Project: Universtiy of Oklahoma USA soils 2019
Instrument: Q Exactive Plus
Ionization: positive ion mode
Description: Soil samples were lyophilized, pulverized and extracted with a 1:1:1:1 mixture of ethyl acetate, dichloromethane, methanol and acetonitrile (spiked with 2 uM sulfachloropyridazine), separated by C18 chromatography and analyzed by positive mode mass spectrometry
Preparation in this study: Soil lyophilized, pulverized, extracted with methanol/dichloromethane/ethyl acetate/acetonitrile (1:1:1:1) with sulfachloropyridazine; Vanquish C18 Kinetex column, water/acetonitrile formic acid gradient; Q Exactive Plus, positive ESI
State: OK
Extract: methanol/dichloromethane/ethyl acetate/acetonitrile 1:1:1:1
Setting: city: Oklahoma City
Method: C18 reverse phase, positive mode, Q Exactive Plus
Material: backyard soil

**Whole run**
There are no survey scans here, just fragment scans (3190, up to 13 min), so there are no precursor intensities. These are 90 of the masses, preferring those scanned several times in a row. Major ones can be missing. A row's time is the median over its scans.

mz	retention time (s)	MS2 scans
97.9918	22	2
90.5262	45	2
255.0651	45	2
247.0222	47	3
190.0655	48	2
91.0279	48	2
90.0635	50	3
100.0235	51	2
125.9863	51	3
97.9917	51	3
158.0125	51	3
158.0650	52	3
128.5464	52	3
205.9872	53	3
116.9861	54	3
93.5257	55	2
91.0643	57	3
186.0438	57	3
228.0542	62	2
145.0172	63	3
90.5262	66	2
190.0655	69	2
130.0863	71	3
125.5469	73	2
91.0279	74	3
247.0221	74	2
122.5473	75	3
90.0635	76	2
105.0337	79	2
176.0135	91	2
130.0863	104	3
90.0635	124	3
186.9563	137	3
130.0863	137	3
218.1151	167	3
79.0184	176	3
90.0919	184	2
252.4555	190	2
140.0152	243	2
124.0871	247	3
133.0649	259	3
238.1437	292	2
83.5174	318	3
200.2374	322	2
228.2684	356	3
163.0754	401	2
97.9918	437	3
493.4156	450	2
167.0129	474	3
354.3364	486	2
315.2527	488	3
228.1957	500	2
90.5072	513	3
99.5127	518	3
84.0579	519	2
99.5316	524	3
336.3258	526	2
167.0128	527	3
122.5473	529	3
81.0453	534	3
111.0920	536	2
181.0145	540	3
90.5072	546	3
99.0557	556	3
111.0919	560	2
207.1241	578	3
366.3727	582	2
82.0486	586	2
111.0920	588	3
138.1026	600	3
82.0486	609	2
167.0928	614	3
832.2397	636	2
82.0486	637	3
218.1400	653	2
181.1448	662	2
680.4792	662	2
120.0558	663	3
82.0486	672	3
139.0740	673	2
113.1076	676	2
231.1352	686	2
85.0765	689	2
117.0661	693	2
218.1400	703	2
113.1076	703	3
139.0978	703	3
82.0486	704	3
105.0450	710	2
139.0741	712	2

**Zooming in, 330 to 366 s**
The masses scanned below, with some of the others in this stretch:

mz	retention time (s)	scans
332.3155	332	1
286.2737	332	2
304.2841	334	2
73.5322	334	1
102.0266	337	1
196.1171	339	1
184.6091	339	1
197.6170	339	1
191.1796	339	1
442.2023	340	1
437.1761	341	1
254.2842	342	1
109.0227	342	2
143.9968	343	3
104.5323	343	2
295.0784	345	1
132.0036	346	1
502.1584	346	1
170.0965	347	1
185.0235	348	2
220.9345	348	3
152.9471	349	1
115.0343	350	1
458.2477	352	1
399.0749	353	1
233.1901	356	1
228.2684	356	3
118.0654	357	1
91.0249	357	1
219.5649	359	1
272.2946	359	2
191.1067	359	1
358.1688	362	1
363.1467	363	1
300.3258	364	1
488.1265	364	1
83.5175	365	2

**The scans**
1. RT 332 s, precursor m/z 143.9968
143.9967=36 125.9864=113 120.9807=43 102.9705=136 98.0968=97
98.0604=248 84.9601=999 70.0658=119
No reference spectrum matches. Formula: undetermined. Losses from the precursor: H2O to 125.9864.

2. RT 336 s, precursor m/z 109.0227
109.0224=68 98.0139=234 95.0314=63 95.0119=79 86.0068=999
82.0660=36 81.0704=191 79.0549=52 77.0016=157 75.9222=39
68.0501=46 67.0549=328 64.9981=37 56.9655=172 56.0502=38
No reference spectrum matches. Formula: undetermined.

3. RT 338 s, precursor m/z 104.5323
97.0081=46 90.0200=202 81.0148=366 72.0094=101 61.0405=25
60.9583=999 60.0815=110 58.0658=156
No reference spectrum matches. Formula: undetermined.

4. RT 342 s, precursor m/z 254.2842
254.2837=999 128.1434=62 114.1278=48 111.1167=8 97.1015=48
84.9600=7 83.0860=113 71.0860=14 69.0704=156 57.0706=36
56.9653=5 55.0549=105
C17H36N+; most likely C17H35N as [M+H]+. No structure assigned. Confidence 0.92.
Assigned peaks:
55.0549 C4H7+
57.0706 C4H9+
69.0704 C5H9+
71.0860 C5H11+
83.0860 C6H11+
97.1015 C7H13+
111.1167 C8H15+
114.1278 C7H16N+
128.1434 C8H18N+
254.2837 C17H36N+ (precursor)

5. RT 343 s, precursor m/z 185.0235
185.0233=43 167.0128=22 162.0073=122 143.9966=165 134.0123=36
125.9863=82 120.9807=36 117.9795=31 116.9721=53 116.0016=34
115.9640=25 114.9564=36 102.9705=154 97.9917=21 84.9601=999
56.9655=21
Probably not a sample metabolite as such: calcium adduct ion, CaC5H9N2O3+. Confidence 0.93.

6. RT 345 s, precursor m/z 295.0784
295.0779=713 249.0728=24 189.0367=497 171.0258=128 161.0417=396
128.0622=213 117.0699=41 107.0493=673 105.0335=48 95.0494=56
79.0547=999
Ion formula probably C18H15O2S+. This ion alone may not settle the call. Confidence 0.65.
Assigned peaks:
79.0547 C6H7+
95.0494 C6H7O+
105.0335 C7H5O+
107.0493 C7H7O+
117.0699 C9H9+
128.0622 C10H8+•
161.0417 C10H9S+
171.0258 C11H7S+
189.0367 C11H9OS+
295.0779 C18H15O2S+ (precursor)

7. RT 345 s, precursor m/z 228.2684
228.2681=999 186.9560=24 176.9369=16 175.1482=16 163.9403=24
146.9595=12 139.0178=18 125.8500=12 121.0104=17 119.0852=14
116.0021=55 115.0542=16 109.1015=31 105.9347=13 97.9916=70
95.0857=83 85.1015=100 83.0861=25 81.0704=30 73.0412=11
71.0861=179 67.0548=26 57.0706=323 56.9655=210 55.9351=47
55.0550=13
Composition C15H34N+; not identified further. Confidence 1.00.
Assigned peaks:
55.0550 C4H7+
57.0706 C4H9+
71.0861 C5H11+
83.0861 C6H11+
85.1015 C6H13+
228.2681 C15H34N+ (precursor)

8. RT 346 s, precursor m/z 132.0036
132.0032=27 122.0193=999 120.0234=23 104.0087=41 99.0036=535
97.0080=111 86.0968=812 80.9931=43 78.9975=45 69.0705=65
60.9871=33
Probably not a sample metabolite as such: magnesium adduct ion, MgC4H5O2Na+. Confidence 0.94.

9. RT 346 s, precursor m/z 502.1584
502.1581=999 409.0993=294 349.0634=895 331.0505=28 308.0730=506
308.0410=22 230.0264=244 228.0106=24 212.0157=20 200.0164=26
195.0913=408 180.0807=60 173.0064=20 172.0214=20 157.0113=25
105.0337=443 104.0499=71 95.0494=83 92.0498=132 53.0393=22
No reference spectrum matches. Formula: undetermined. Fragments with one fitting formula: 104.0499 C7H6N+, 95.0494 C6H7O+, 92.0498 C6H6N+.

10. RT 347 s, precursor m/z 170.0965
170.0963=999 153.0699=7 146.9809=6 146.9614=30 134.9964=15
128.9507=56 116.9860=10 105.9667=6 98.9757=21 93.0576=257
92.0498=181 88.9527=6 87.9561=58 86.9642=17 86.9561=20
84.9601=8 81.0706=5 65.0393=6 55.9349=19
Composition C12H12N+; not identified further. Confidence 1.00.
Assigned peaks:
92.0498 C6H6N+ loss of C6H6
93.0576 C6H7N+•
170.0963 C12H12N+ (precursor)

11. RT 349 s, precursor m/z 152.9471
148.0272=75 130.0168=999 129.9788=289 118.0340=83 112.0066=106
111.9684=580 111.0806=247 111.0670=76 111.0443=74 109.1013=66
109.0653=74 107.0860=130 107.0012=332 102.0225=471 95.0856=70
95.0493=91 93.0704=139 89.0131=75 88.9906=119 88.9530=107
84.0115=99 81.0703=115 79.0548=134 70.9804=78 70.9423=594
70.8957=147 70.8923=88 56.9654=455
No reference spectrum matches. Formula: undetermined.

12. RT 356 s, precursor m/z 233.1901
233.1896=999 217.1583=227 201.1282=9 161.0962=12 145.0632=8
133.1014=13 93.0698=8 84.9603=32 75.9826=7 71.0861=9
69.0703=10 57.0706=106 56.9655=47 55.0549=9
C16H25O+; most likely C16H24O as [M+H]+. No structure assigned. Confidence 0.90.
Assigned peaks:
57.0706 C4H9+
69.0703 C5H9+
133.1014 C10H13+
161.0962 C11H13O+ loss of C5H12
217.1583 C15H21O+ loss of CH4
233.1896 C16H25O+ (precursor)
Possible structures for C16H24O [M+H]+ (probability):
1-(3,5-ditert-butylphenyl)ethanone, CC(=O)c1cc(C(C)(C)C)cc(C(C)(C)C)c1, p=8%
2,6-ditert-butyl-4-ethenylphenol, C=Cc1cc(C(C)(C)C)c(O)c(C(C)(C)C)c1, p=8%
something else, p=84%

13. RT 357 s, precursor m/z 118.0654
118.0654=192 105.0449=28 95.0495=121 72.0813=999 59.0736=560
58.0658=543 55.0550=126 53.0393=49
Composition C8H8N+; not identified further.

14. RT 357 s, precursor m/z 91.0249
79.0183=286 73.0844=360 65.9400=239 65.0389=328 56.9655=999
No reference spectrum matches. Formula: undetermined.

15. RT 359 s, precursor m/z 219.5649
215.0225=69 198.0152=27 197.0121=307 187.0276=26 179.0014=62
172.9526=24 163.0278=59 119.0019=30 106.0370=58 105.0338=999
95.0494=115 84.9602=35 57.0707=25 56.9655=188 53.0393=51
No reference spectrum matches. Formula: undetermined.

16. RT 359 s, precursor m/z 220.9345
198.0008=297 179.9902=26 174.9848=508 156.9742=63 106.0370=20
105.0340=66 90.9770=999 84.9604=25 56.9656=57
Likely inorganic or metal-containing ion. Confidence 0.80.

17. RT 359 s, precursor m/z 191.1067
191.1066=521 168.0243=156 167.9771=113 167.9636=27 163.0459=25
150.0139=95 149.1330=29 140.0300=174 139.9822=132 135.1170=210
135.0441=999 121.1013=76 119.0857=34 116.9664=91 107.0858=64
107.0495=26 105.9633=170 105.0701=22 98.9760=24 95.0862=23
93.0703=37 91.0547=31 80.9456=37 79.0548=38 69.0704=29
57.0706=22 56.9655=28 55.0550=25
Composition C12H15O2+; not identified further. Confidence 0.97.
Assigned peaks:
107.0858 C8H11+ loss of C4H4O2
121.1013 C9H13+ loss of C3H2O2
135.0441 C8H7O2+ loss of C4H8
135.1170 C10H15+ loss of C2O2
191.1066 C12H15O2+ (precursor)

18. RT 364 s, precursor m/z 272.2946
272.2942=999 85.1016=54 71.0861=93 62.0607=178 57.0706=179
C17H38NO+; most likely C17H37NO as [M+H]+. No structure assigned. Confidence 0.99.
Assigned peaks:
57.0706 C4H9+
62.0607 C2H8NO+
71.0861 C5H11+
85.1016 C6H13+
272.2942 C17H38NO+ (precursor)
Possible structures for C17H37NO [M+H]+ (probability):
CCCCCCCCCCCCCC(C)NCCO (in silico), p=12%
2-pentadecoxyethanamine, CCCCCCCCCCCCCCCOCCN, p=10%
something else, p=78%

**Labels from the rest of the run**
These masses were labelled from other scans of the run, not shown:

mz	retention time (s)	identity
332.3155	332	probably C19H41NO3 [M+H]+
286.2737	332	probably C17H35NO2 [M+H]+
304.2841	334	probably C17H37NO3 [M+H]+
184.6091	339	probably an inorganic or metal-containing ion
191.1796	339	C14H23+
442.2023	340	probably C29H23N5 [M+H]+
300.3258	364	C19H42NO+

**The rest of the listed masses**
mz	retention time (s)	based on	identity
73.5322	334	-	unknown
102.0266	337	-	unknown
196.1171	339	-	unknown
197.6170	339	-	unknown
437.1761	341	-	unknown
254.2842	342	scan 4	probably C17H35N [M+H]+
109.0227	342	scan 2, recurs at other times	unknown (perhaps background, or a peak's tail)
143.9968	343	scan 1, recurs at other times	unknown (perhaps background, or a peak's tail)
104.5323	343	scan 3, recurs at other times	unknown (perhaps background, or a peak's tail)
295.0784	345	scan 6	tentatively C18H15O2S+
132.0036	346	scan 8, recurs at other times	probably a magnesium adduct ion (perhaps background, or a peak's tail)
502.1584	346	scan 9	unknown
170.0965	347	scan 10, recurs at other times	C12H12N+ (perhaps background, or a peak's tail)
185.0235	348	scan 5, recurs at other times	probably a calcium adduct ion (perhaps background, or a peak's tail)
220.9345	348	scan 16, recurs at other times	probably an inorganic or metal-containing ion (perhaps background, or a peak's tail)
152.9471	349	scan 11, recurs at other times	unknown (perhaps background, or a peak's tail)
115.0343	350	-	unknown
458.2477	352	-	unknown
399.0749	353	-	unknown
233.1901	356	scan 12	probably C16H24O [M+H]+
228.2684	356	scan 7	C15H34N+
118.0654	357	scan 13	probably C8H8N+
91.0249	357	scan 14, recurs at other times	unknown (perhaps background, or a peak's tail)
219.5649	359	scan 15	unknown
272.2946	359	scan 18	probably C17H37NO [M+H]+
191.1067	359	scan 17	C12H15O2+
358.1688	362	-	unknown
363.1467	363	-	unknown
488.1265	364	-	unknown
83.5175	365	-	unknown